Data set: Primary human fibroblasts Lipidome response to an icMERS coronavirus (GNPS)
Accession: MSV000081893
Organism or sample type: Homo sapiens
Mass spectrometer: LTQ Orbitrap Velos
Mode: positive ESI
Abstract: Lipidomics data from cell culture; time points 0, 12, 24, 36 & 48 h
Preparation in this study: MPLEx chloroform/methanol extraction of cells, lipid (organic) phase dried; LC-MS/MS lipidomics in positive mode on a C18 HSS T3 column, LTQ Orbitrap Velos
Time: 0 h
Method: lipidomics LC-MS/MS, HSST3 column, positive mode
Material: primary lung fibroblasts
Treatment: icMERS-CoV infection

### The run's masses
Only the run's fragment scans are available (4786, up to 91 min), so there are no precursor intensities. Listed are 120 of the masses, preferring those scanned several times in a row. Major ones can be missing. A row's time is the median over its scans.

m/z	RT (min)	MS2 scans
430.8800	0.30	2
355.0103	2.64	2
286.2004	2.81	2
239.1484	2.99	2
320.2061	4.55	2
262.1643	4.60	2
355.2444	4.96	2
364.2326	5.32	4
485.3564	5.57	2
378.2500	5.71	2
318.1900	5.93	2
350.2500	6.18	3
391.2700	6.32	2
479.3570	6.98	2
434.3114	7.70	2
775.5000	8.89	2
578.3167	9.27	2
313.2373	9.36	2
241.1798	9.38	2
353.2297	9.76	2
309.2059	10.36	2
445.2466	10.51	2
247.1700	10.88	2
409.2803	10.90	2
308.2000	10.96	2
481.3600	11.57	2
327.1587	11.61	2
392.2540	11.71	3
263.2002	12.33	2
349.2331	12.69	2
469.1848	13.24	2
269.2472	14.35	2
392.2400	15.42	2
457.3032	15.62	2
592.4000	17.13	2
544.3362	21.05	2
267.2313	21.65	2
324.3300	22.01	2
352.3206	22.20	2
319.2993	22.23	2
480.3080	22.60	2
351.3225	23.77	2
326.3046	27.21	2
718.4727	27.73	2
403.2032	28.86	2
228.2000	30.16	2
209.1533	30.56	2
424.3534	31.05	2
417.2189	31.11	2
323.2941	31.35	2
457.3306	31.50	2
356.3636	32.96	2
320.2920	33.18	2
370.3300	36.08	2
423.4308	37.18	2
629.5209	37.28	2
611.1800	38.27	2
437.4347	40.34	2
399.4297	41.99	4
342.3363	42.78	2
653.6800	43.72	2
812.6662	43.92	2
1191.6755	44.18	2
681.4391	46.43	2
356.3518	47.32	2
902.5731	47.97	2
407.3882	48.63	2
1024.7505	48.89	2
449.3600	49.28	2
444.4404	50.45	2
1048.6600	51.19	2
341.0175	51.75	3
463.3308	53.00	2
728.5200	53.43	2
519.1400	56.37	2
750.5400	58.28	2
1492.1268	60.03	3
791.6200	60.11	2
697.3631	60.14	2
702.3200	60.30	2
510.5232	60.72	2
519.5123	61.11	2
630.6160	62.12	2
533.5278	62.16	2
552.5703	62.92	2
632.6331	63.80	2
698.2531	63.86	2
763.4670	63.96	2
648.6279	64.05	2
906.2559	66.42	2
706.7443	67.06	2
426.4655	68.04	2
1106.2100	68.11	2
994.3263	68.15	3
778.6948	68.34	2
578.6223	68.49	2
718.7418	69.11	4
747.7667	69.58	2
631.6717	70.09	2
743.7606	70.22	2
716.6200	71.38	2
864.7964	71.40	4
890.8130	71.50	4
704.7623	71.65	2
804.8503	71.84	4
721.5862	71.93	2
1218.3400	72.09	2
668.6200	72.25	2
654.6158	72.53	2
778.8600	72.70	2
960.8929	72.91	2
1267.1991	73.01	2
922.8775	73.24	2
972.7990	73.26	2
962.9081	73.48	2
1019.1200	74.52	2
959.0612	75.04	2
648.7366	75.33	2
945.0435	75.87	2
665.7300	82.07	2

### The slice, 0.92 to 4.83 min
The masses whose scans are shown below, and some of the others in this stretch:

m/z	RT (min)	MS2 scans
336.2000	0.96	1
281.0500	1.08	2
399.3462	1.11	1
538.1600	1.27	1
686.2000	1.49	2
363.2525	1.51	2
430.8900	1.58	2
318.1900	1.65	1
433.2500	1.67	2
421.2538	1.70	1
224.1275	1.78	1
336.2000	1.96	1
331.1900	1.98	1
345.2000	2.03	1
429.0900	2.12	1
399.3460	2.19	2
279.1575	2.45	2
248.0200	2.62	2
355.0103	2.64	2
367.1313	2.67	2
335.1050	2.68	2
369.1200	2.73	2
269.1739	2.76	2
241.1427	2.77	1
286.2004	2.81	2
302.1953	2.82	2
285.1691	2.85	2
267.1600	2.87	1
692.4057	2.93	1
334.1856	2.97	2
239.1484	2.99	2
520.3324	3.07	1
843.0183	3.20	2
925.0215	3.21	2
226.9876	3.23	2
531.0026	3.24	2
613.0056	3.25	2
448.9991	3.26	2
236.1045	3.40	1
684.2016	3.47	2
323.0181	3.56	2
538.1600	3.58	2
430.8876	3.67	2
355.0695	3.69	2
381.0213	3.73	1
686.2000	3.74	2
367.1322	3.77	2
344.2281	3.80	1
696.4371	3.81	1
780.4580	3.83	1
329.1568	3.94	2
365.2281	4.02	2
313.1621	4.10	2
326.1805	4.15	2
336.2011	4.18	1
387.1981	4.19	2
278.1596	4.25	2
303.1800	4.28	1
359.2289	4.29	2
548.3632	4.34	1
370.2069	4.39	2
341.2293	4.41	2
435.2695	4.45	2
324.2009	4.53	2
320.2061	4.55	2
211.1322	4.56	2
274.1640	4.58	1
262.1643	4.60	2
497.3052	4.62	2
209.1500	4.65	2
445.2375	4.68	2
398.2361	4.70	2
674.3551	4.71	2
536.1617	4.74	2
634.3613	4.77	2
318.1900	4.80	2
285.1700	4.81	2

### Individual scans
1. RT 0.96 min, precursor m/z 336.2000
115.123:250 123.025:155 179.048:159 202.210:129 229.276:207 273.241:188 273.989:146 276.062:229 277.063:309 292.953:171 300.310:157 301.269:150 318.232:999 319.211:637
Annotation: By mass alone: 115.123 C6H15N2+.

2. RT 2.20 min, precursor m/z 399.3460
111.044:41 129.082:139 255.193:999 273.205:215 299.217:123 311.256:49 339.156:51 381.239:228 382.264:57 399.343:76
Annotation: Ion C24H47O4+, likely [M+H]+ of C24H46O4; structure open.
Peaks:
399.343: precursor
311.256: C19H35O3+ (C5H12O lost)
273.205: C15H29O4+
255.193: C15H27O3+
111.044: C6H7O2+
Candidates for C24H46O4 [M+H]+, with the chance of each:
bis(7-methyloctyl) hexanedioate, CC(C)CCCCCCOC(=O)CCCCC(=O)OCCCCCCC(C)C, p=0.06
bis(2,2-dimethylheptyl) hexanedioate, CCCCCC(C)(C)COC(=O)CCCCC(=O)OCC(C)(C)CCCCC, p=0.04
something else, p=0.90

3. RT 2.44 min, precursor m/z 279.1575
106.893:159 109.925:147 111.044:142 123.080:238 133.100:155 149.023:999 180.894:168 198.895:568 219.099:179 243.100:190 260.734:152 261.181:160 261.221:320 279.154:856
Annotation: Ion C16H23O4+, likely [M+H]+ of C16H22O4; structure open.

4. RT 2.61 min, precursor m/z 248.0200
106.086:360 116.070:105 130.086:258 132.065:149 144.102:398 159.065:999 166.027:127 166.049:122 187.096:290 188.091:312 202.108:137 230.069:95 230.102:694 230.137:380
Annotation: Unknown.

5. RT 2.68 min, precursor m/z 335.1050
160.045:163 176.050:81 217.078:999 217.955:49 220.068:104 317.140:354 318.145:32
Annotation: Tentative composition C16H19N2O4S+.
Peaks:
217.078: C12H13N2S+
Candidates for C16H18N2O4S [M+H]+, with the chance of each:
Penicillin G, CC1(C)SC2C(NC(=O)Cc3ccccc3)C(=O)N2C1C(=O)O, p=0.17
something else, p=0.83

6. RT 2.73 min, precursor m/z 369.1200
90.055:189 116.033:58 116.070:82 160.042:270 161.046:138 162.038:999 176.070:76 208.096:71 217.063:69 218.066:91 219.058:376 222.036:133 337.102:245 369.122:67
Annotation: By mass alone: 116.070 C5H10NO2+, 116.033 C4H6NO3+, 90.055 C3H8NO2+.

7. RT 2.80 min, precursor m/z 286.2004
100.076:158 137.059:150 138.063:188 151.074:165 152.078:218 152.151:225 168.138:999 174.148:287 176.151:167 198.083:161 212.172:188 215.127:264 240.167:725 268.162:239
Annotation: Tentative composition C15H28NO4+. A better scan would help confirm this.

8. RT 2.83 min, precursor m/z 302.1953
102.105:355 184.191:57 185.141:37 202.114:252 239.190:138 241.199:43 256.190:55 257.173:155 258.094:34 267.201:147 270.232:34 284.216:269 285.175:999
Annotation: The ion is C15H28NO5+. A better scan would help confirm this. Some main peaks are unassigned, so the spectrum may be mixed.

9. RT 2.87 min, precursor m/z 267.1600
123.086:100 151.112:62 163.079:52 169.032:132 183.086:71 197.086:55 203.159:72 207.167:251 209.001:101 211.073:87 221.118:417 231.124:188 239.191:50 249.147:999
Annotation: The ion is C15H23O4+. A better scan would help confirm this.
Peaks:
249.147: C15H21O3+ (H2O lost)
221.118: C13H17O3+ (C2H6O lost)
151.112: C10H15O+

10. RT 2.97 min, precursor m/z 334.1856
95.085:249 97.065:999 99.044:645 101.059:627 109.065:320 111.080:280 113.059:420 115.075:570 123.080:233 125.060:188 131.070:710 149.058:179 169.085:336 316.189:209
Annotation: Tentative composition C15H28NO7+. This spectrum alone may not be enough to confirm it.
Peaks:
169.085: C9H13O3+
149.058: C9H9O2+
131.070: C6H11O3+
125.060: C7H9O2+
123.080: C8H11O+
115.075: C6H11O2+
113.059: C6H9O2+
111.080: C7H11O+
109.065: C7H9O+
101.059: C5H9O2+
99.044: C5H7O2+
97.065: C6H9O+
95.085: C7H11+

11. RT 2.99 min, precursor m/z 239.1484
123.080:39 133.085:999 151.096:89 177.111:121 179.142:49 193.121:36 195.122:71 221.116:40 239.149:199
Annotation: Likely pentaethylene glycol, OCCOCCOCCOCCOCCO (C10H22O6, [M+H]+). Class: Organooxygen compounds.
Peaks:
239.149: precursor
195.122: C8H19O5+ (C2H4O lost)
177.111: C8H17O4+ (piece *CCOCCOCCOCCO)
151.096: C6H15O4+ (piece *OCCOCCOCCO)
133.085: C6H13O3+ (piece *CCOCCOCCO)
Candidates for C10H22O6 [M+H]+, with the chance of each:
pentaethylene glycol, OCCOCCOCCOCCOCCO, p=0.88
something else, p=0.12

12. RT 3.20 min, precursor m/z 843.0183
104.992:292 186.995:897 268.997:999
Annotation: Likely salt cluster ion: C20H30O20Na11+.

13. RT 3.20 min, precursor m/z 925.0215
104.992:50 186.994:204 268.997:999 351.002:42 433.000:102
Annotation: Likely salt cluster ion: C22H33O22Na12+.

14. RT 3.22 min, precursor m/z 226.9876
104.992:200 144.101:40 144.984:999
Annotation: Likely salt cluster ion: C4H7O5Na4+.

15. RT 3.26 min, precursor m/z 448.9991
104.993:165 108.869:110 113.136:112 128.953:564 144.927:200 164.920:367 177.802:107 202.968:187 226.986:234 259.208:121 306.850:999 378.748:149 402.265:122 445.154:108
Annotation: Likely inorganic or metal-containing ion. A better scan would help confirm this.

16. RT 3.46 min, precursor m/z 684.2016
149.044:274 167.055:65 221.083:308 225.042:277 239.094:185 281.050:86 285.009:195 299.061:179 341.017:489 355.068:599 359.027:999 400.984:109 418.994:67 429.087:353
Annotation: Likely siloxane background ion.

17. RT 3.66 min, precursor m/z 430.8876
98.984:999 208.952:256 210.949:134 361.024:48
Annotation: Likely inorganic or metal-containing ion.

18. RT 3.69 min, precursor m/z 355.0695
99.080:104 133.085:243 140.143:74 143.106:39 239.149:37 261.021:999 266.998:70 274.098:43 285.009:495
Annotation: Likely siloxane background ion.

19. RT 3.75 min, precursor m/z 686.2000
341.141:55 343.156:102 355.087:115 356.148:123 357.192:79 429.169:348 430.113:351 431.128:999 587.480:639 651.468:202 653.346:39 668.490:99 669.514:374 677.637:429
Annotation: Likely siloxane background ion. A better scan would help confirm this.

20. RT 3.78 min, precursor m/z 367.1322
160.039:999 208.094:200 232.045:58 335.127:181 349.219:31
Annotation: [M+H]+ of C17H22N2O5S; best candidate, uncertain: COC(=O)C(NC(=O)Cc1ccccc1)C1NC(C(=O)O)C(C)(C)S1. A better scan would help confirm this.
Peaks:
160.039: C9H6NO2+
Candidates for C17H22N2O5S [M+H]+, with the chance of each:
COC(=O)C(NC(=O)Cc1ccccc1)C1NC(C(=O)O)C(C)(C)S1, p=0.67
something else, p=0.33

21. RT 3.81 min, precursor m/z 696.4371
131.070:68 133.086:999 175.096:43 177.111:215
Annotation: [M+NH4]+ of C30H62O16; best candidate, uncertain: HO-PEG15-OH, OCCOCCOCCOCCOCCOCCOCCOCCOCCOCCOCCOCCOCCOCCOCCO.
Peaks:
177.111: C8H17O4+
175.096: C8H15O4+
133.086: C6H13O3+
131.070: C6H11O3+
Candidates for C30H62O16 [M+NH4]+, with the chance of each:
HO-PEG15-OH, OCCOCCOCCOCCOCCOCCOCCOCCOCCOCCOCCOCCOCCOCCOCCO, p=0.61
something else, p=0.39

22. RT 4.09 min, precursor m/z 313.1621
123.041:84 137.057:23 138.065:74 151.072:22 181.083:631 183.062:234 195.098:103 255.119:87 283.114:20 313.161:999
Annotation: Ion C14H26NaO6+, likely [M+Na]+ of C14H26O6; structure open.
Peaks:
313.161: precursor
255.119: C11H20NaO5+ (C3H6O lost)
195.098: C9H16NaO3+
183.062: C7H12NaO4+
181.083: C8H14NaO3+
123.041: C5H8NaO2+

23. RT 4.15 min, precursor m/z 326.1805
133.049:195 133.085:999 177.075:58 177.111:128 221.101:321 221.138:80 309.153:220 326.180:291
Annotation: [M+NH4]+ of C13H24O8; best candidate, uncertain: 1,3,6,9,12,15,18-heptaoxacycloicosan-2-one, O=C1OCCOCCOCCOCCOCCOCCO1.
Peaks:
326.180: precursor
309.153: C13H25O8+ (NH3 lost)
221.138: C10H21O5+
221.101: C9H17O6+
177.111: C8H17O4+
177.075: C7H13O5+
133.085: C6H13O3+
133.049: C5H9O4+
Candidates for C13H24O8 [M+NH4]+, with the chance of each:
1,3,6,9,12,15,18-heptaoxacycloicosan-2-one, O=C1OCCOCCOCCOCCOCCOCCO1, p=0.70
1,4,7,10,13,16-hexaoxacyclooctadecane-2-carboxylic acid, O=C(O)C1COCCOCCOCCOCCOCCO1, p=0.05
something else, p=0.25

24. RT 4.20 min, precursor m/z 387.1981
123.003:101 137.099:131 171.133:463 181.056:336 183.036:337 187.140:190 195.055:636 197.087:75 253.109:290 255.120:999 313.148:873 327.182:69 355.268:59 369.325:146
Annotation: Tentative composition C17H32NaO8+. A better scan would help confirm this. Some main peaks are unassigned, so the spectrum may be mixed.

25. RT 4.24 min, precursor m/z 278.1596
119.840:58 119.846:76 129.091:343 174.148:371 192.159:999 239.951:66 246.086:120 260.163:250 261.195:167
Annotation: Mass differences fit C3H2O3 to 192.159. Tentative formulas, best first: C12H24NO6+ 0.22.

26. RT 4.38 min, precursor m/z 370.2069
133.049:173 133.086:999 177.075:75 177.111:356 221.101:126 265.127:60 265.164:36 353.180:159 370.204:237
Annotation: Mass differences fit NH3 to 353.180. Tentative formulas, best first: C15H32NO9+ 0.70. Top candidate: [M+NH4]+ of C15H28O9. Assuming C15H32NO9+: assigned ions: 353.180 C15H29O9+, 265.127 C11H21O7+, 221.101 C9H17O6+, 177.111 C8H17O4+, 177.075 C7H13O5+, 133.086 C6H13O3+, 133.049 C5H9O4+.

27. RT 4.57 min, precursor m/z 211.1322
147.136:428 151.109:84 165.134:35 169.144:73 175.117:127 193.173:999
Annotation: The ion is C12H19O3+. A better scan would help confirm this. Some main peaks are unassigned, so the spectrum may be mixed.

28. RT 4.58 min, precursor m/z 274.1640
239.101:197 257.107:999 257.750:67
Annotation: The ion is C13H24NO5+. A better scan would help confirm this. Some main peaks are unassigned, so the spectrum may be mixed.

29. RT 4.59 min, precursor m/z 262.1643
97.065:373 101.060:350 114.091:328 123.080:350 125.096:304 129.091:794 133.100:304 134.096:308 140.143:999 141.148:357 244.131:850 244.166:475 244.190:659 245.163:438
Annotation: By mass alone: 140.143 C9H18N+. Tentative formulas, best first: C12H24NO5+ 0.20.

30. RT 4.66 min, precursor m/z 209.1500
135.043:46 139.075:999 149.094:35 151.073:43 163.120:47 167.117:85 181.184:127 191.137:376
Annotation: Tentative formulas, best first: C8H21N2O4+ 0.10.

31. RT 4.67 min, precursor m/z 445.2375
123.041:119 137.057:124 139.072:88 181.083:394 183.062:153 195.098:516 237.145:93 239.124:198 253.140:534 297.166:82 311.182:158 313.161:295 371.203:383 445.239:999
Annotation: Tentative composition C20H38NaO9+.
Peaks:
445.239: precursor
313.161: C14H26NaO6+
311.182: C15H28NaO5+
297.166: C14H26NaO5+
253.140: C12H22NaO4+
239.124: C11H20NaO4+
237.145: C12H22NaO3+
195.098: C9H16NaO3+
183.062: C7H12NaO4+
181.083: C8H14NaO3+
139.072: C6H12NaO2+
137.057: C6H10NaO2+
123.041: C5H8NaO2+

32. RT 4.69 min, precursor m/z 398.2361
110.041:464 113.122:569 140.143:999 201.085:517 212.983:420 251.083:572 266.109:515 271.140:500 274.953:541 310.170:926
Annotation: Tentative composition C17H36NO9+. Another ion of the same compound would help confirm this.

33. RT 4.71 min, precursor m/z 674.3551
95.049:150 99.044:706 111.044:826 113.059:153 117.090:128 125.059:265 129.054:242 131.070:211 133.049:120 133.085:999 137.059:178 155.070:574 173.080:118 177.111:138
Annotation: Ion C29H56NO16+, likely [M+NH4]+ of C29H52O16; structure open.
Peaks:
177.111: C8H17O4+
173.080: C8H13O4+
155.070: C8H11O3+
137.059: C8H9O2+
133.085: C6H13O3+
133.049: C5H9O4+
131.070: C6H11O3+
129.054: C6H9O3+
125.059: C7H9O2+
117.090: C6H13O2+
113.059: C6H9O2+
111.044: C6H7O2+
99.044: C5H7O2+
95.049: C6H7O+

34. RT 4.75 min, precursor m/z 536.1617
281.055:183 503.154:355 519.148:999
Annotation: Likely siloxane background ion. A better scan would help confirm this.

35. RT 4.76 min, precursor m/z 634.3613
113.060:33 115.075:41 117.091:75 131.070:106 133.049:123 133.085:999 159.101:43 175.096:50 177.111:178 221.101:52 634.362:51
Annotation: Ion C27H56NO15+, likely [M+NH4]+ of C27H52O15; structure open.
Peaks:
634.362: precursor
221.101: C9H17O6+
177.111: C8H17O4+
175.096: C8H15O4+
159.101: C8H15O3+
133.085: C6H13O3+
133.049: C5H9O4+
131.070: C6H11O3+
117.091: C6H13O2+
115.075: C6H11O2+
Candidates for C27H52O15 [M+NH4]+, with the chance of each:
C=COCCOCCOCCOCCOCCOCCOCCOCCOCCOCCOCCOCCOC(=O)O (in silico), p=0.09
CC(=O)OCCOCCOCCOCCOCCOCCOCCOCCOCCOCCOCCOCCC(=O)O, p=0.03
C=COC(=O)OCCOCCOCCOCCOCCOCCOCCOCCOCCOCCOCCOCCO (in silico), p=0.03
something else, p=0.85

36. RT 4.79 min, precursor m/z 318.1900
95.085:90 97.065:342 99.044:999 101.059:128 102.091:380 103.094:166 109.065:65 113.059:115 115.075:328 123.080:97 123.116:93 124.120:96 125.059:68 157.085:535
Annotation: Tentative composition C15H28NO6+.
Peaks:
157.085: C8H13O3+
125.059: C7H9O2+
123.116: C9H15+
123.080: C8H11O+
115.075: C6H11O2+
113.059: C6H9O2+
109.065: C7H9O+
101.059: C5H9O2+
99.044: C5H7O2+
97.065: C6H9O+
95.085: C7H11+

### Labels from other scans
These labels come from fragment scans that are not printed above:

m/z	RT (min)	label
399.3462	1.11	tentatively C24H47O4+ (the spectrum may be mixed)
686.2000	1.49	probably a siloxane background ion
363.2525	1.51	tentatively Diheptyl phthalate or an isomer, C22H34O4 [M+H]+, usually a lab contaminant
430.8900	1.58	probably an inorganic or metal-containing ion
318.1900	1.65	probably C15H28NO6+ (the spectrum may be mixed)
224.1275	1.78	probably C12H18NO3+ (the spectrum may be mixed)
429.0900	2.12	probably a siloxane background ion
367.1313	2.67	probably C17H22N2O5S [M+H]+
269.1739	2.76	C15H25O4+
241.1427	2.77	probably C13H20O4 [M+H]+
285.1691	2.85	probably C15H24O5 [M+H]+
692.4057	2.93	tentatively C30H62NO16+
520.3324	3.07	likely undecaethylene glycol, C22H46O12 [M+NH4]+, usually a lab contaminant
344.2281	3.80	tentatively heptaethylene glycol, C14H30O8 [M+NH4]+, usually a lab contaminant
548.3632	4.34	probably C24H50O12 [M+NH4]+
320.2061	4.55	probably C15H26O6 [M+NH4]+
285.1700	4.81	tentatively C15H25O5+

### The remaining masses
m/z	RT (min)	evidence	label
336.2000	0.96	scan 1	unknown
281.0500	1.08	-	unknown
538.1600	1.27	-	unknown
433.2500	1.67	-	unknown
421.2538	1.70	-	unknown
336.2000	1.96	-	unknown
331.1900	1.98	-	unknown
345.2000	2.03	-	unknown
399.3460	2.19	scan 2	probably C24H46O4 [M+H]+
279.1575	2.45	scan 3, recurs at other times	probably C16H22O4 [M+H]+ (perhaps background, or a peak's tail)
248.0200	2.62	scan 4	unknown
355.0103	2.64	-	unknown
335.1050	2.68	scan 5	tentatively C16H19N2O4S+
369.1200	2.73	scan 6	unknown
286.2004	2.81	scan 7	tentatively C15H28NO4+
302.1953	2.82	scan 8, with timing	probably [M+NH4]+ of the molecule that gives 285.1691 (C15H24O5)
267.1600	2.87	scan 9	probably C15H23O4+
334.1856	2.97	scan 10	tentatively C15H28NO7+
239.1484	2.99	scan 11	likely pentaethylene glycol, C10H22O6 [M+H]+, usually a lab contaminant
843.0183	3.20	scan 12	probably a salt cluster ion
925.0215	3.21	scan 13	probably a salt cluster ion
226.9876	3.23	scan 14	probably a salt cluster ion
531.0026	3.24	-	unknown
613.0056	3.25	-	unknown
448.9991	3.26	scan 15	probably an inorganic or metal-containing ion
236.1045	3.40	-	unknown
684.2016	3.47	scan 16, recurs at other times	probably a siloxane background ion (perhaps background, or a peak's tail)
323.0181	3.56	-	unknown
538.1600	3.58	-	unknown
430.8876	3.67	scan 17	probably an inorganic or metal-containing ion
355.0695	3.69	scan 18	probably a siloxane background ion
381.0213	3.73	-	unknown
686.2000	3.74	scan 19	probably a siloxane background ion
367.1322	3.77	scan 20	tentatively COC(=O)C(NC(=O)Cc1ccccc1)C1NC(C(=O)O)C(C)(C)S1, C17H22N2O5S [M+H]+
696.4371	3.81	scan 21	tentatively HO-PEG15-OH, C30H62O16 [M+NH4]+, usually a lab contaminant
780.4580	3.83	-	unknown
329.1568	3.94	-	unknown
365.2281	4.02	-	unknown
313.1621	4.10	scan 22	probably C14H26O6 [M+Na]+
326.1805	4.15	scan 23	tentatively 1,3,6,9,12,15,18-heptaoxacycloicosan-2-one, C13H24O8 [M+NH4]+, usually a lab contaminant
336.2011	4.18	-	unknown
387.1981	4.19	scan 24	tentatively C17H32NaO8+ (the spectrum may be mixed)
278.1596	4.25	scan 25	unknown
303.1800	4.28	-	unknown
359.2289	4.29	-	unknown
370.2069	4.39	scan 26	unknown
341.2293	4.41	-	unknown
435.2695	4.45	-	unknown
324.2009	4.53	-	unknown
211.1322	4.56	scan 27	probably C12H19O3+ (the spectrum may be mixed)
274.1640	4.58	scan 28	probably C13H24NO5+ (the spectrum may be mixed)
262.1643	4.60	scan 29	unknown
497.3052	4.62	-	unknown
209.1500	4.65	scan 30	unknown
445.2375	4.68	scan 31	tentatively C20H38NaO9+
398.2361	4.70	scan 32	tentatively C17H36NO9+
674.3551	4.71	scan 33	probably C29H52O16 [M+NH4]+
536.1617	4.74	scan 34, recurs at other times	probably a siloxane background ion (perhaps background, or a peak's tail)
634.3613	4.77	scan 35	probably C27H52O15 [M+NH4]+
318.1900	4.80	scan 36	tentatively C15H28NO6+

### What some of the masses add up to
- At 2.85 min, 2 masses probably come from one molecule, C15H24O5: 285.1691 [M+H]+ and 302.1953 [M+NH4]+.